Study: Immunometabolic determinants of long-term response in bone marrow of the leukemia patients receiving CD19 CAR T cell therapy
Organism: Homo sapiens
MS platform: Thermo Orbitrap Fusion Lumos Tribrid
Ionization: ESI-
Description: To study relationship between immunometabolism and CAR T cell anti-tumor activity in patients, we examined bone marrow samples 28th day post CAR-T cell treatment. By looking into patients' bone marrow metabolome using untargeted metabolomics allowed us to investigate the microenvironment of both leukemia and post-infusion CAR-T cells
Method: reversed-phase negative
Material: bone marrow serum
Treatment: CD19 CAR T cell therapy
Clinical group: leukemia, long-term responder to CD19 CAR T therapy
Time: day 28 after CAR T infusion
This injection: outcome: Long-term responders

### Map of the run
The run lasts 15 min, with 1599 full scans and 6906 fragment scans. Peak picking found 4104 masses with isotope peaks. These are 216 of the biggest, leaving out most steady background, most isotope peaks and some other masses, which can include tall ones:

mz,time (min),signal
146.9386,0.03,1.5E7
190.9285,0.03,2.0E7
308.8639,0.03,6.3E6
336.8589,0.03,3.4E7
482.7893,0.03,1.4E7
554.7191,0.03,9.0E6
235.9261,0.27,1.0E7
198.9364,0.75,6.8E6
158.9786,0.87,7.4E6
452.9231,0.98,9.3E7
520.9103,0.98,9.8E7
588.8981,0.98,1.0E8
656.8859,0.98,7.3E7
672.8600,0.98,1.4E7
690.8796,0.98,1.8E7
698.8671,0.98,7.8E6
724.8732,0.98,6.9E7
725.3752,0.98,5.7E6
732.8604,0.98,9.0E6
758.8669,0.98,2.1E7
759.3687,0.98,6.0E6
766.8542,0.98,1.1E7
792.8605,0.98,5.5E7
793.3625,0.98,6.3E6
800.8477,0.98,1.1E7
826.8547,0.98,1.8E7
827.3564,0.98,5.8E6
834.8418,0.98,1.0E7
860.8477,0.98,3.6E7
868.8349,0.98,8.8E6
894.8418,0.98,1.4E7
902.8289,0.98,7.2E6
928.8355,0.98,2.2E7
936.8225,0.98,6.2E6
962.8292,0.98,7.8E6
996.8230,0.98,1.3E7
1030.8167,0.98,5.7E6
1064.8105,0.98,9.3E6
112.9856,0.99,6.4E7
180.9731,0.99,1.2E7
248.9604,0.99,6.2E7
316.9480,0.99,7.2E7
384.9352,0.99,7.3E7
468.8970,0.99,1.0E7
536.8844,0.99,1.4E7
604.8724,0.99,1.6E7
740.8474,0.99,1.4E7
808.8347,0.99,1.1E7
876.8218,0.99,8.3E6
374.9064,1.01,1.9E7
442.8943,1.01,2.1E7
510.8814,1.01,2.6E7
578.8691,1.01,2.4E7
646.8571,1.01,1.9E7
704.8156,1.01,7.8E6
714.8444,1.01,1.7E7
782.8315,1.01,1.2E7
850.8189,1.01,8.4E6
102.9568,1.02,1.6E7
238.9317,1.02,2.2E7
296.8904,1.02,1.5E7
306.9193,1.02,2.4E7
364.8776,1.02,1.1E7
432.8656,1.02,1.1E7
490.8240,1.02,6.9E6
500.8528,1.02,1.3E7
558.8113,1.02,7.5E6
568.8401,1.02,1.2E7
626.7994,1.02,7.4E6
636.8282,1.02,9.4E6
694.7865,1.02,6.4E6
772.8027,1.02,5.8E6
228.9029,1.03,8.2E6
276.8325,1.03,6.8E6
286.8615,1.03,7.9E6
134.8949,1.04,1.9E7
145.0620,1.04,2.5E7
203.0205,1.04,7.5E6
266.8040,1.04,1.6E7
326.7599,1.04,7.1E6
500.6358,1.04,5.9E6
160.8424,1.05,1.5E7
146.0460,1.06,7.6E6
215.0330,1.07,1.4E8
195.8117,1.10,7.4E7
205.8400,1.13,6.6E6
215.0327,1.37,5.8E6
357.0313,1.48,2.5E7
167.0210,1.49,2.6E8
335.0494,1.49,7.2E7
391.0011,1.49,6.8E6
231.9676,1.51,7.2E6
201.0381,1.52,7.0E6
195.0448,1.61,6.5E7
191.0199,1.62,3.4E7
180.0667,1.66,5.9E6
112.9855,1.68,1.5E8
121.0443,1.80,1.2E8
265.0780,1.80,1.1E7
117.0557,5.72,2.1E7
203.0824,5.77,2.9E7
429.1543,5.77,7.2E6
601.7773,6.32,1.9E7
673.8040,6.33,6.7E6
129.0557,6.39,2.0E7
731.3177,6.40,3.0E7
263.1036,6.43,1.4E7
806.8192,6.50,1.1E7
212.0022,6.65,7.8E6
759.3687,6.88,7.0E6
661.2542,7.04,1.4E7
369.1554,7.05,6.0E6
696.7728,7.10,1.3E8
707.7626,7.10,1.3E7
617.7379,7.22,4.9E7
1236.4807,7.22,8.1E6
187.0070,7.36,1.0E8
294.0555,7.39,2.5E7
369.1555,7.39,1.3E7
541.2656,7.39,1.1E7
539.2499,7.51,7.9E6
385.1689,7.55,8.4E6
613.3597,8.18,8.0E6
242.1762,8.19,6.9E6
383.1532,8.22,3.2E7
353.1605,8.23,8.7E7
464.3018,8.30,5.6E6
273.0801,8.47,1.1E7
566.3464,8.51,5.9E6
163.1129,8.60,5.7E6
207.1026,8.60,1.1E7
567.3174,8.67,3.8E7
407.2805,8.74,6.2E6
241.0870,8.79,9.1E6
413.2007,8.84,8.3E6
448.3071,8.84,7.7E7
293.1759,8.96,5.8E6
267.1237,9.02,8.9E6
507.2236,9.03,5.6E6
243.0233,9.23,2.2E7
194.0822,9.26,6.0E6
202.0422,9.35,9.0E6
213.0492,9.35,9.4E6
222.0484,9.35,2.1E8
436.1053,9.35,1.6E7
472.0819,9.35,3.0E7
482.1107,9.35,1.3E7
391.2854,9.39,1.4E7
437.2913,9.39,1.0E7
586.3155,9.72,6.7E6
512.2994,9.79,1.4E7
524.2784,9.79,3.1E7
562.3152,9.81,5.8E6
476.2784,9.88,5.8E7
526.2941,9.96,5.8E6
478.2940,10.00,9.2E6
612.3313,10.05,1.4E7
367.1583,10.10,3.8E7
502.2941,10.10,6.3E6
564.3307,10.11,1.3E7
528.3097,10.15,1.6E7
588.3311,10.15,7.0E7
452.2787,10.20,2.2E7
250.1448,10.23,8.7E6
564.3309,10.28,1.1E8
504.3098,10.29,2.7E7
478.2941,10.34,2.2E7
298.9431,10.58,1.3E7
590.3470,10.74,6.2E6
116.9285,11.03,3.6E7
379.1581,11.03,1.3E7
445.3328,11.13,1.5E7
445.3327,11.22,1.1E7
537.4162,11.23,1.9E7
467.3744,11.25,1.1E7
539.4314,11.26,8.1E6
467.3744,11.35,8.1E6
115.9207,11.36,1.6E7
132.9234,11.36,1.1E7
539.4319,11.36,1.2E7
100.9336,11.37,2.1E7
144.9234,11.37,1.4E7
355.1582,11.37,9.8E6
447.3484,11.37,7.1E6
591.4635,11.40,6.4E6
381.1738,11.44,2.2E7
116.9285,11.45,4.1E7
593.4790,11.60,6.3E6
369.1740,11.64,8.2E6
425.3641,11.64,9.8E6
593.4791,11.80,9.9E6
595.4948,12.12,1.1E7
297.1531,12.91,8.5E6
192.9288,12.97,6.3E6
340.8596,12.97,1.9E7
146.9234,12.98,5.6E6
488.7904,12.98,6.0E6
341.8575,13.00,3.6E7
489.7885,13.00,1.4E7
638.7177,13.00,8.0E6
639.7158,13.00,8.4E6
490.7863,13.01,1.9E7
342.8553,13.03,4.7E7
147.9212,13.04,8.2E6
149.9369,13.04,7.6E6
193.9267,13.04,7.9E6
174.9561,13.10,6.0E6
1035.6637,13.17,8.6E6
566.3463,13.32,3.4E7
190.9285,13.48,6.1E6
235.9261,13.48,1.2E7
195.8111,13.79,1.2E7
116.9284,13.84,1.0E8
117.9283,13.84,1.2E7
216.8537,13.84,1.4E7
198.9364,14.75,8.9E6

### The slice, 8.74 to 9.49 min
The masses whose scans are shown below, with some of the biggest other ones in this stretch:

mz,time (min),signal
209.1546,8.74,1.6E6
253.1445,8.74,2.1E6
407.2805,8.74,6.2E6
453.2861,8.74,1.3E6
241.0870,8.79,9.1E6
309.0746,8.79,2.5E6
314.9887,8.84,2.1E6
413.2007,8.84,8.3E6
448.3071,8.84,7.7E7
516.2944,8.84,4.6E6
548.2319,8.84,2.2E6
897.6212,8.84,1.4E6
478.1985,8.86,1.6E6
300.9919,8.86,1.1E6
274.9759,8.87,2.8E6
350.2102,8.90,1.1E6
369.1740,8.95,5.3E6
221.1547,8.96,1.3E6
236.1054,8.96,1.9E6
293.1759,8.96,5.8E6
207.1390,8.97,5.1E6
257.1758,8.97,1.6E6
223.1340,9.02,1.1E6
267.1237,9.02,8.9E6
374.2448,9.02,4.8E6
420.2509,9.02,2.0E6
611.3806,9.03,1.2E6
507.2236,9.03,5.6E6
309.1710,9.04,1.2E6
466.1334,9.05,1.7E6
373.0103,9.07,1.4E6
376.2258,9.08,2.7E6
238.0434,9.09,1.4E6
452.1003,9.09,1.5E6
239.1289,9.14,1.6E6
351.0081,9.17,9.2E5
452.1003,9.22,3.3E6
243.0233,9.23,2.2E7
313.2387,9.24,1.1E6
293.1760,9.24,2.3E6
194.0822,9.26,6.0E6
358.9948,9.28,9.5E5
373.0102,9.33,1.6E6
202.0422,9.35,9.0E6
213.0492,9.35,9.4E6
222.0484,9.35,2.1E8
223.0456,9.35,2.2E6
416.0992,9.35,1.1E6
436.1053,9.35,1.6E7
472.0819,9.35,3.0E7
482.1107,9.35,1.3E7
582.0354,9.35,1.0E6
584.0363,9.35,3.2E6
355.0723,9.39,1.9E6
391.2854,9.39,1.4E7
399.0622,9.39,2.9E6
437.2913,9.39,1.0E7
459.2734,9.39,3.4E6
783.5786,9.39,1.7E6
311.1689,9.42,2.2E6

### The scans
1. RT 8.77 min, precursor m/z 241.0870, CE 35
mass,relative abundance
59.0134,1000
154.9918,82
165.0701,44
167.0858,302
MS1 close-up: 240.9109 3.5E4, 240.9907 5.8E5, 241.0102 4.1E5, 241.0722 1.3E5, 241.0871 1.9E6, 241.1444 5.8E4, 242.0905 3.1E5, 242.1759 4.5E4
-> [M-H]- of C15H14O3, probably 2-benzhydryloxyacetic acid, O=C(O)COC(c1ccccc1)c1ccccc1. Estimated probability 0.77. Likely class: Benzene and substituted derivatives.
Peak assignments: 167.0858: C13H11- from *C(c1ccccc1)c1ccccc1; 165.0701: C13H9- from *C(c1ccccc1)c1ccccc1; 59.0134: C2H3O2- acetate or sugar cross-ring ion
Possible structures for C15H14O3 [M-H]- (probability): 0.77 2-benzhydryloxyacetic acid, O=C(O)COC(c1ccccc1)c1ccccc1; 0.23 something else

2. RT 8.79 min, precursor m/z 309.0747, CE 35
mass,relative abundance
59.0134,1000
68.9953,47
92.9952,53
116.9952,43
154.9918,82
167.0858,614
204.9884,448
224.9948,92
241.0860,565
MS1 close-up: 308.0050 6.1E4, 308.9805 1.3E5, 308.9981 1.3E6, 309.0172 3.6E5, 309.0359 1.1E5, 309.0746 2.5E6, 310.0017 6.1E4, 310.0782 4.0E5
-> Elutes with scan 1, and together they fit one molecule, C15H14O3, as [M-H]- there and [M-H+HCOONa]- here. [M-H+HCOONa]- of C15H14O3, probably 2-benzhydryloxyacetic acid, O=C(O)COC(c1ccccc1)c1ccccc1. Estimated probability 0.73. Likely class: Benzene and substituted derivatives. Another ion of the same compound would help confirm this.
Peak assignments: 241.0860: C15H13O3- (loss of CHNaO2); 167.0858: C13H11- from *C(c1ccccc1)c1ccccc1; 92.9952: C3H2NaO2-; 68.9953: CH2NaO2-; 59.0134: C2H3O2- acetate or sugar cross-ring ion

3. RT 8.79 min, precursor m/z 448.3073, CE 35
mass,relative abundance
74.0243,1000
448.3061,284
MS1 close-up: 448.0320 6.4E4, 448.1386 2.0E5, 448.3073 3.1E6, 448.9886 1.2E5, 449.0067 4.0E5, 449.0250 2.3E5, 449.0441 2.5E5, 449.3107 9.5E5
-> Composition C26H42NO5-; not identified further. Estimated probability 1.00. Likely class: Steroids and steroid derivatives.
Peak assignments: 448.3061: C26H42NO5- (precursor); 74.0243: C2H4NO2-

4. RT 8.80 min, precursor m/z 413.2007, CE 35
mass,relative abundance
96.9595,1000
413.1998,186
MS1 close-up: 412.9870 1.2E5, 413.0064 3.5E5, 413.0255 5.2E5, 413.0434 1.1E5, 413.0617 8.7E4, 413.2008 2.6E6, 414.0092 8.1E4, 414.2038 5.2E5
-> Ion C21H33O6S-, likely [M-H]- of C21H34O6S; structure open. Estimated probability 0.70. Likely class: Steroids and steroid derivatives. This scan alone may not settle the call.
Peak assignments: 413.1998: C21H33O6S- (precursor); 96.9595: HO4S-
Possible structures for C21H34O6S [M-H]- (probability): 0.09 CC(O)C1(O)CCC2C3CC=C4CC(OS(=O)(=O)O)CCC4(C)C3CCC21C; 0.07 N-Palmitoyl Arginine, CC12CCC3C(CCC4CCCCC43C)C1CCC2=CC(O)(O)OS(=O)(=O)O; 0.84 something else

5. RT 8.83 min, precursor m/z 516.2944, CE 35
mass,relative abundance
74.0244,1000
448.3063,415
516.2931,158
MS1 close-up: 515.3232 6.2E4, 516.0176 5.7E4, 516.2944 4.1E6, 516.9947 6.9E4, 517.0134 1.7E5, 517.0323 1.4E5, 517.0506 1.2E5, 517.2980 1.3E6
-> Elutes with scan 3, and the two masses fit one molecule, C26H43NO5, as [M-H]- there and [M-H+HCOONa]- here. Likely Glycoursodeoxycholic acid, CC(CCC(=O)NCC(=O)O)C1CCC2C3C(O)CC4CC(O)CCC4(C)C3CCC12C or a close isomer (C26H43NO5, [M-H+HCOONa]-). Estimated probability 0.73. Likely class: Steroids and steroid derivatives. Another ion of the same compound would help confirm this.
Peak assignments: 516.2931: C27H43NNaO7- (precursor); 74.0244: C2H4NO2-

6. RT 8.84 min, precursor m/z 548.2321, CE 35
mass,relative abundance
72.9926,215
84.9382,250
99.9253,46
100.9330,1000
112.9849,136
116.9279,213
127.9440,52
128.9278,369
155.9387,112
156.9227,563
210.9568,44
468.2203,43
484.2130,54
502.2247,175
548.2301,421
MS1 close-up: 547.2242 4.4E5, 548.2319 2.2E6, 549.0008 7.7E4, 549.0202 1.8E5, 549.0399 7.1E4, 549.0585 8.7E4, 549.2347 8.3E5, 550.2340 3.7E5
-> Ion formula probably C26H39NNaO8S-. Another ion of the same compound would help confirm this. Much of the strong signal is not assigned to this ion.

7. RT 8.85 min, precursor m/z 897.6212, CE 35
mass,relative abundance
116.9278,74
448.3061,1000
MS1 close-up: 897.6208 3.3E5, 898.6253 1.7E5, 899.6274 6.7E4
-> Elutes with scan 5, and together they fit one molecule, C26H43NO5, as [M-H+HCOONa]- there and [2M-H]- here. So this ion is probably C52H85N2O10-.
Peak assignments: 448.3061: C29H40N2O2-•

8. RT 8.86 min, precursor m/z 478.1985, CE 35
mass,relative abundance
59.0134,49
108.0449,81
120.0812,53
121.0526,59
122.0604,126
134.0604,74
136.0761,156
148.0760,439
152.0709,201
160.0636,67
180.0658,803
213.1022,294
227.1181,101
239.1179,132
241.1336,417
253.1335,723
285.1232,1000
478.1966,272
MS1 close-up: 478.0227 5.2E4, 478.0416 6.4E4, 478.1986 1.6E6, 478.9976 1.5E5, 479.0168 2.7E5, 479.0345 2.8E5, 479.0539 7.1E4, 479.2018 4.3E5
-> Ion C26H28N3O6-, likely [M-H]- of C26H29N3O6; structure open. Estimated probability 1.00. Likely class: Tetrapyrroles and derivatives.
Peak assignments: 478.1966: C26H28N3O6- (precursor); 285.1232: C16H17N2O3-; 253.1335: C16H17N2O-; 241.1336: C15H17N2O-; 239.1179: C15H15N2O-; 227.1181: C14H15N2O-; 213.1022: C13H13N2O-; 180.0658: C9H10NO3-; 152.0709: C8H10NO2-; 148.0760: C9H10NO-; 136.0761: C8H10NO-; 134.0604: C8H8NO-; 122.0604: C7H8NO-; 120.0812: C8H10N-; 108.0449: C6H6NO-; 59.0134: C2H3O2-
Possible structures for C26H29N3O6 [M-H]- (probability): 0.11 C=CC1=C(C)C(=Cc2[nH]c(Cc3[nH]c(C=O)c(C)c3CCC(=O)O)c(CCC(=O)O)c2C)NC1=O; 0.08 C=CC1=C(C)C(=O)NC1=Cc1[nH]c(Cc2[nH]c(C=O)c(C)c2CCC(=O)O)c(CCC(=O)O)c1C; 0.81 something else

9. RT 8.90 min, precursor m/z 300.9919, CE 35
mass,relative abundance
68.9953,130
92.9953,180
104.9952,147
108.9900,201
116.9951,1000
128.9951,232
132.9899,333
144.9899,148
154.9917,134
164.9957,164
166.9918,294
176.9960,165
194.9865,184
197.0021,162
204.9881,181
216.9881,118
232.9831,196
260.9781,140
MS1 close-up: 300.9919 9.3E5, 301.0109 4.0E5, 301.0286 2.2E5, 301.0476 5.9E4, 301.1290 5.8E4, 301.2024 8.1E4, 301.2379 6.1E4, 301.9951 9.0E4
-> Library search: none. No formula scored well.

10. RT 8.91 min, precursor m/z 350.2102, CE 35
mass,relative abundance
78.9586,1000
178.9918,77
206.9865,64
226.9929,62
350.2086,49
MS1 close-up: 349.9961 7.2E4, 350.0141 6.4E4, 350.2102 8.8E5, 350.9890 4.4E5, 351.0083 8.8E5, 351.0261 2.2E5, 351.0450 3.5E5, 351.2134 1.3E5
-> Ion C16H33NO5P-, likely [M-H]- of C16H34NO5P; structure open. Estimated probability 0.98. Likely class: Organic phosphoric acids and derivatives.
Peak assignments: 350.2086: C16H33NO5P- (precursor); 78.9586: O3P-

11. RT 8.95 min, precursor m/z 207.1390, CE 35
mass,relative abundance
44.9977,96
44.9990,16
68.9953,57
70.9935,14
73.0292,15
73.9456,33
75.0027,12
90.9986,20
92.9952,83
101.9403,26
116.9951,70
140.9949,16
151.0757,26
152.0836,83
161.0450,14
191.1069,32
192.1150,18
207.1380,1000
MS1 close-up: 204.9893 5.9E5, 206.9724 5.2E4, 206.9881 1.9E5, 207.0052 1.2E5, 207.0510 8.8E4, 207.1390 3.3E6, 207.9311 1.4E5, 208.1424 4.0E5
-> Ion C13H19O2-, likely [M-H]- of C13H20O2; structure open.

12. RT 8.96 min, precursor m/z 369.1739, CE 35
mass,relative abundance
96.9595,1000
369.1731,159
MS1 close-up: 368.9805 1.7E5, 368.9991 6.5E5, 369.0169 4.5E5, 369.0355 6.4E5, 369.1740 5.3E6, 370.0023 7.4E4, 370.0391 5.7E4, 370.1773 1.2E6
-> Tentatively epiandrosterone sulfate, CC12CCC3C(CCC4CC(OS(=O)(=O)O)CCC43C)C1CCC2=O (C19H30O5S, [M-H]-). Estimated probability 0.60. Likely class: Steroids and steroid derivatives. This scan alone may not settle the call.
Peak assignments: 369.1731: C19H29O5S- (precursor); 96.9595: HO4S-
Possible structures for C19H30O5S [M-H]- (probability): 0.60 epiandrosterone sulfate, CC12CCC3C(CCC4CC(OS(=O)(=O)O)CCC43C)C1CCC2=O; 0.06 4-androsten-3beta,17beta-diol 17-sulfate, CC12CCC(O)C=C1CCC1C2CCC2(C)C(OS(=O)(=O)O)CCC12; 0.05 CC12CCCCC1=CCC1C2CCC2(C(O)OS(=O)(=O)O)CCCC12; 0.29 something else

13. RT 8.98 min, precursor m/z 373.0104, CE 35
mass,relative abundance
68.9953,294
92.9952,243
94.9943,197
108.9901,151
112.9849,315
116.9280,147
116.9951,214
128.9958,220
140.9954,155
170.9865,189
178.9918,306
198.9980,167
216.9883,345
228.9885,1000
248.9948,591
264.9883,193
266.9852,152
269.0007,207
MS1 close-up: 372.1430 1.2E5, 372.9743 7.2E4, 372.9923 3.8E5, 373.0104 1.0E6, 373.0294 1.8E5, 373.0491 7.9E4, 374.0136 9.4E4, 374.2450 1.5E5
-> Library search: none. No formula scored well.

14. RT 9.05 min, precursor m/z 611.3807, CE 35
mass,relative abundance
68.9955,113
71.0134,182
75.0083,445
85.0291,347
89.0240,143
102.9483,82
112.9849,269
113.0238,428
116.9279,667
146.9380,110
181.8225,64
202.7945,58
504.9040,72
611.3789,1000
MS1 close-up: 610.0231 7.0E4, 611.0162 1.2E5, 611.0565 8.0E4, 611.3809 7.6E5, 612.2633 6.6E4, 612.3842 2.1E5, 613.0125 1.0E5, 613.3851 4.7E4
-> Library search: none. No formula scored well.

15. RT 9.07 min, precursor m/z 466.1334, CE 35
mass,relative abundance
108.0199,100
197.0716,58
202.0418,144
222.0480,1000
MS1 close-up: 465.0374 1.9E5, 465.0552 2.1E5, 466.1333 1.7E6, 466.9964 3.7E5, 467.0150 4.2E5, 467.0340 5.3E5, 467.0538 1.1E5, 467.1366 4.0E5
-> Level 3: related to the [M+HCOO]- ion of Ravuconazole, CC(c1nc(-c2ccc(C#N)cc2)cs1)C(O)(Cn1cncn1)c1ccc(F)cc1F, with +O -S (-15.9772 Da). Formula C22H17F2N5O2, [M+HCOO]-. The scaffold is a hypothesis.
Peak assignments: 222.0480: C10H6F2N3O-; 108.0199: C4H2N3O-

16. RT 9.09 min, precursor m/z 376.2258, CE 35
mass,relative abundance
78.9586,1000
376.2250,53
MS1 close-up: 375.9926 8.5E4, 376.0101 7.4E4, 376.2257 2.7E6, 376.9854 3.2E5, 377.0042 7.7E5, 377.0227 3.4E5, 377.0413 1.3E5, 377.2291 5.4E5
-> Ion C18H35NO5P-, likely [M-H]- of C18H36NO5P; structure open. Estimated probability 0.98. Likely class: Organic phosphoric acids and derivatives.
Peak assignments: 376.2250: C18H35NO5P- (precursor); 78.9586: O3P-

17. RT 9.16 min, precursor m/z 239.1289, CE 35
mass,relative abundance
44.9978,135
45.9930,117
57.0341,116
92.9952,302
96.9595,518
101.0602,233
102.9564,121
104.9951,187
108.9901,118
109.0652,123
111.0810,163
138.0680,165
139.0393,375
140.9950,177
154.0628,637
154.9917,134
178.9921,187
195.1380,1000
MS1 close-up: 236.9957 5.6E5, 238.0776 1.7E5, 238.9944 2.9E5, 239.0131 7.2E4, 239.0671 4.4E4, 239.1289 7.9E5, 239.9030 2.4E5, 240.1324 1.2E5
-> Composition C13H19O4-; not identified further. Estimated probability 0.99.
Peak assignments: 195.1380: C12H19O2- (loss of CO2); 154.0628: C8H10O3-•; 139.0393: C7H7O3-; 138.0680: C8H10O2-•; 111.0810: C7H11O-; 109.0652: C7H9O-; 101.0602: C5H9O2-; 57.0341: C3H5O-; 44.9978: CHO2-

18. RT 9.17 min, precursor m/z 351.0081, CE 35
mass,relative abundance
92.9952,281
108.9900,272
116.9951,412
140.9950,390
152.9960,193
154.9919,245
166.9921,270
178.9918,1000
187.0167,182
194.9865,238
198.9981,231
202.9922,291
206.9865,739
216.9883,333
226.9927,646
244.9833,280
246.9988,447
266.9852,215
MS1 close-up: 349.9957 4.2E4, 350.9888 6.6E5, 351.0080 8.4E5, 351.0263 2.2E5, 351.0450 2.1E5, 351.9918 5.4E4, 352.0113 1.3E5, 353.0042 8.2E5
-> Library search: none. No formula scored well. The spectrum may be mixed.

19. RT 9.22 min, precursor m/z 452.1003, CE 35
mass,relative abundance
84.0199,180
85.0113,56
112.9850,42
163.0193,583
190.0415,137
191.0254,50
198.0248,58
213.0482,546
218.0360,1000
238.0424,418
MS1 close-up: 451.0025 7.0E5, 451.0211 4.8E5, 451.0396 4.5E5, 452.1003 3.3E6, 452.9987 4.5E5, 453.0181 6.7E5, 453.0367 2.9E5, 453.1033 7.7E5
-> Composition C22H16F2N5O2S-; not identified further. Estimated probability 0.97. Likely class: Benzene and substituted derivatives.
Peak assignments: 218.0360: C10H5FN3O2-; 191.0254: C9H4FN2O2-; 163.0193: C9H4FO2-; 85.0113: C4H5S-

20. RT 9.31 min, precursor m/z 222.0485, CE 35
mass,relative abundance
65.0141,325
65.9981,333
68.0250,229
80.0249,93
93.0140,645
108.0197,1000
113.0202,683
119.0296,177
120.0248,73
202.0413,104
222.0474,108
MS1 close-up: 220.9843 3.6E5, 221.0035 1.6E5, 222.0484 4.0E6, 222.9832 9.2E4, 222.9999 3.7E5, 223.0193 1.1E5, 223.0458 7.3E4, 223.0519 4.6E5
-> Composition C10H6F2N3O-; not identified further. Estimated probability 1.00.
Peak assignments: 222.0474: C10H6F2N3O- (precursor); 202.0413: C10H5FN3O- (loss of HF); 120.0248: C7H3FN-; 119.0296: C8H4F-; 113.0202: C6H3F2-; 108.0197: C4H2N3O-; 80.0249: C3H2N3-; 65.9981: C3NO-; 65.0141: C3HN2-

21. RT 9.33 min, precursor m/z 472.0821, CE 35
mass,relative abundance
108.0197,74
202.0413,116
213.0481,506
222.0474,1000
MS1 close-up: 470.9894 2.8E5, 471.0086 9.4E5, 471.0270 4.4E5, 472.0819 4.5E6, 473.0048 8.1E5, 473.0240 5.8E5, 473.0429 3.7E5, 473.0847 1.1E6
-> Ion formula probably C22H17ClF2N5OS-. Estimated probability 0.61. Likely class: Benzene and substituted derivatives.
Peak assignments: 108.0197: C4H2N3O-

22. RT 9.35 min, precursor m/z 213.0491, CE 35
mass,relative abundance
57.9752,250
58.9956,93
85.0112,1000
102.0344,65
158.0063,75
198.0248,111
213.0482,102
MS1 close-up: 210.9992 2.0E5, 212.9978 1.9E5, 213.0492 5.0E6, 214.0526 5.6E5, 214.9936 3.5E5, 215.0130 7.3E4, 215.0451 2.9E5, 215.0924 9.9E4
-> Composition C12H9N2S-; not identified further. Estimated probability 0.99.
Peak assignments: 213.0482: C12H9N2S- (precursor); 198.0248: C11H6N2S-•; 102.0344: C7H4N-; 85.0112: C4H5S-; 58.9956: C2H3S-; 57.9752: CNS-

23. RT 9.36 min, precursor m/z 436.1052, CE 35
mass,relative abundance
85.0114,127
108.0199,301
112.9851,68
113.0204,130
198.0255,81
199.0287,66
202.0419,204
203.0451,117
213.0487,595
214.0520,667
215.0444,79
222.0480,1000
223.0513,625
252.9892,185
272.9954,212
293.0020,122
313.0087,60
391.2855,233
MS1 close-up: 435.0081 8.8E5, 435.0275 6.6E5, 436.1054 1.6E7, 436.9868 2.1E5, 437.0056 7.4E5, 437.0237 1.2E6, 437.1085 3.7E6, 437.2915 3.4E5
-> Appears at about the same time as scan 21, and the two masses fit one molecule, C22H17F2N5OS, as [M+Cl]- there and [M-H]- here. [M-H]- of C22H17F2N5OS: Ravuconazole, CC(c1nc(-c2ccc(C#N)cc2)cs1)C(O)(Cn1cncn1)c1ccc(F)cc1F, or an isomer much like it. Estimated probability 0.97. Likely class: Benzene and substituted derivatives.
Peak assignments: 223.0513: C8H9N5OS-•; 222.0480: C10H6F2N3O-; 215.0444: C9H9F2N2S-; 214.0520: C10H5FN5-; 203.0451: C8H9F2N2S-; 202.0419: C10H5FN3O-; 113.0204: C6H3F2-; 112.9851: C5H2FS-; 108.0199: C4H2N3O-; 85.0114: C4H5S-
Possible structures for C22H17F2N5OS [M-H]- (probability): 0.13 Isavuconazole, CC(c1nc(-c2ccc(C#N)cc2)cs1)C(O)(Cn1cncn1)c1cc(F)ccc1F; 0.13 Ravuconazole, CC(c1nc(-c2ccc(C#N)cc2)cs1)C(O)(Cn1cncn1)c1ccc(F)cc1F; 0.74 something else

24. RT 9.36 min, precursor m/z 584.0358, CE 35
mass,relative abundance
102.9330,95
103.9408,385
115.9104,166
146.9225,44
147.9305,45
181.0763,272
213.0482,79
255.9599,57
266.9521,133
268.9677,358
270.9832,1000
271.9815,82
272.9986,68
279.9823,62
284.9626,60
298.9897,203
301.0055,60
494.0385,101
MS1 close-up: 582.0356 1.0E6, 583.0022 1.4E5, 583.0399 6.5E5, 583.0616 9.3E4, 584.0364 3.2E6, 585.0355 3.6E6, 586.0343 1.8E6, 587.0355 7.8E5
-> Reads as inorganic or metal-containing ion. Estimated probability 0.65.

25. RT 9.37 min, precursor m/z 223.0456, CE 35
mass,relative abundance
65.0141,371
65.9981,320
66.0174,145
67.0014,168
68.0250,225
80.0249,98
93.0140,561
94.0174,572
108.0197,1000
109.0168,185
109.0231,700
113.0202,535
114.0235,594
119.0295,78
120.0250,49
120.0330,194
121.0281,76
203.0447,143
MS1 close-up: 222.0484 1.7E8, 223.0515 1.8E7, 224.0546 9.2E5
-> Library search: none. No formula scored well. The spectrum may be mixed.

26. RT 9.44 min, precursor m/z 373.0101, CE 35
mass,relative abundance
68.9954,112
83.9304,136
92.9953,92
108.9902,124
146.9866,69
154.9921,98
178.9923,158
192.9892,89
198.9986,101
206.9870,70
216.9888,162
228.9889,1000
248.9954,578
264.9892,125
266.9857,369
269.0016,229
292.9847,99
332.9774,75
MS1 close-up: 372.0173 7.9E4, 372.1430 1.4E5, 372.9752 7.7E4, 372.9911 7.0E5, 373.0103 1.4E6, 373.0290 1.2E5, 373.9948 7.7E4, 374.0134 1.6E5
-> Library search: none. Candidate ion formulas, none certain: C16H9ClF3O5- 0.19.

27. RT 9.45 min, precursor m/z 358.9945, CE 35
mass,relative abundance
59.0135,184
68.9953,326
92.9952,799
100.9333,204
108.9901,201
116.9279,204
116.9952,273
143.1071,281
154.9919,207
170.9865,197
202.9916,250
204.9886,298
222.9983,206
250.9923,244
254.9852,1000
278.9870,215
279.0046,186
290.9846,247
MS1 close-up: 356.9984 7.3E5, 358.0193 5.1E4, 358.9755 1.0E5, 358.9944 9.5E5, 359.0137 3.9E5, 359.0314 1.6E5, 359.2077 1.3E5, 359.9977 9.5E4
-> Reads as metal adduct ion. Estimated probability 0.78.

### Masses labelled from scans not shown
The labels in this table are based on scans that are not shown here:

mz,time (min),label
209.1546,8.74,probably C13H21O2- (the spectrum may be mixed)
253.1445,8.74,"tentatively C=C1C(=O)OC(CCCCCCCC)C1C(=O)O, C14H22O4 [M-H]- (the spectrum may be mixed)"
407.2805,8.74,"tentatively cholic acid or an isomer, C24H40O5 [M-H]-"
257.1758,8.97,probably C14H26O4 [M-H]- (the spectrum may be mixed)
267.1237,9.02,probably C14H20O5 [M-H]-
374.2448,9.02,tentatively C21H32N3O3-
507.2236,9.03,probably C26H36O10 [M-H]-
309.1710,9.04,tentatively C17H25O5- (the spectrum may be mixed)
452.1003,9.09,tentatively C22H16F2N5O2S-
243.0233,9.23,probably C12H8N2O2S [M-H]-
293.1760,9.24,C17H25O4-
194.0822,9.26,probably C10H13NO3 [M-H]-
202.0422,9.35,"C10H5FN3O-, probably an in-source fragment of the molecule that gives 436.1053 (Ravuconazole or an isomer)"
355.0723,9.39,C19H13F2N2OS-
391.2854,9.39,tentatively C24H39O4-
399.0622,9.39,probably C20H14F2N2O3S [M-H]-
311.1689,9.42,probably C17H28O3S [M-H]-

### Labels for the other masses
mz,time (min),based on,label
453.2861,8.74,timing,probably [M+HCOO]- of the molecule that gives 407.2805 (tentatively cholic acid or an isomer)
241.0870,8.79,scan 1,"likely 2-benzhydryloxyacetic acid, C15H14O3 [M-H]-"
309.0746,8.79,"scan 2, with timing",probably [M-H+HCOONa]- of the molecule that gives 241.0870 (likely 2-benzhydryloxyacetic acid)
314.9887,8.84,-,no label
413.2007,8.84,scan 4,probably C21H34O6S [M-H]-
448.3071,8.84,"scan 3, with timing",probably [M-H]- of the molecule that gives 516.2944 (likely Glycoursodeoxycholic acid or an isomer)
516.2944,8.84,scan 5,"likely Glycoursodeoxycholic acid or an isomer, C26H43NO5 [M-H+HCOONa]-"
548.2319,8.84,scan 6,tentatively C26H39NNaO8S- (the spectrum may be mixed)
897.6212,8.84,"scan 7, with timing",probably [2M-H]- of the molecule that gives 516.2944 (likely Glycoursodeoxycholic acid or an isomer)
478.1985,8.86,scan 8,probably C26H29N3O6 [M-H]-
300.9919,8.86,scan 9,no label
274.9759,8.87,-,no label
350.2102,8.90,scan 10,probably C16H34NO5P [M-H]-
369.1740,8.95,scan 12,"tentatively epiandrosterone sulfate, C19H30O5S [M-H]-"
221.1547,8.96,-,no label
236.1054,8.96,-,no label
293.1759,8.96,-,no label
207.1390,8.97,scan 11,probably C13H20O2 [M-H]-
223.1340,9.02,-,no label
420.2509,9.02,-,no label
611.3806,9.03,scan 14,no label
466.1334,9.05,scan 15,probably C22H17F2N5O2 [M+HCOO]-
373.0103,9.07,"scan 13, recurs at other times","no label (perhaps background, or a peak's tail)"
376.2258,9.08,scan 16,probably C18H36NO5P [M-H]-
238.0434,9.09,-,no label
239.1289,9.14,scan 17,C13H19O4-
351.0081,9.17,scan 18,no label
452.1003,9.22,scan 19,C22H16F2N5O2S-
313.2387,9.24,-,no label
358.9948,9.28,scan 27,probably a metal adduct ion
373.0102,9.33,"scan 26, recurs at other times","no label (perhaps background, or a peak's tail)"
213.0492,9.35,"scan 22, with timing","C12H9N2S-, probably an in-source fragment of the molecule that gives 436.1053 (Ravuconazole or an isomer)"
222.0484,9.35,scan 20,C10H6F2N3O-
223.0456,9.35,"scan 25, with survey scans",probably an isotope peak of 222.0484
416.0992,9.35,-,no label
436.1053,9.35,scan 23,"Ravuconazole or an isomer, C22H17F2N5OS [M-H]-"
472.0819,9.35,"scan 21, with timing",probably [M+Cl]- of the molecule that gives 436.1053 (Ravuconazole or an isomer)
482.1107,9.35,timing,probably [M+HCOO]- of the molecule that gives 436.1053 (Ravuconazole or an isomer)
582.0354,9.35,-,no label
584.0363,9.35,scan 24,probably an inorganic or metal-containing ion
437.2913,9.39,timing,probably [M+HCOO]- of the molecule that gives 391.2854 (tentatively C24H40O4)
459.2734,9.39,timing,probably [M-H+HCOONa]- of the molecule that gives 391.2854 (tentatively C24H40O4)
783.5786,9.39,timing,probably [2M-H]- of the molecule that gives 391.2854 (tentatively C24H40O4)

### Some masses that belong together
- At 8.74 min, 2 masses probably come from one molecule, tentatively cholic acid or an isomer (C24H40O5): 407.2805 [M-H]- and 453.2861 [M+HCOO]-.
- At 8.79 min, 2 masses probably come from one molecule, likely 2-benzhydryloxyacetic acid (C15H14O3): 241.0870 [M-H]- and 309.0746 [M-H+HCOONa]-.
- At 8.84 min, 3 masses probably come from one molecule, likely Glycoursodeoxycholic acid or an isomer (C26H43NO5): 516.2944 [M-H+HCOONa]-, 448.3071 [M-H]- and 897.6212 [2M-H]-.
- At 9.35 min, 5 masses probably come from one molecule, Ravuconazole or an isomer (C22H17F2N5OS): 436.1053 [M-H]-, 482.1107 [M+HCOO]-, 472.0819 [M+Cl]-, 202.0422 fragment and 213.0492 fragment.
- At 9.39 min, 4 masses probably come from one molecule, C24H40O4: 391.2854 [M-H]-, 437.2913 [M+HCOO]-, 459.2734 [M-H+HCOONa]- and 783.5786 [2M-H]-.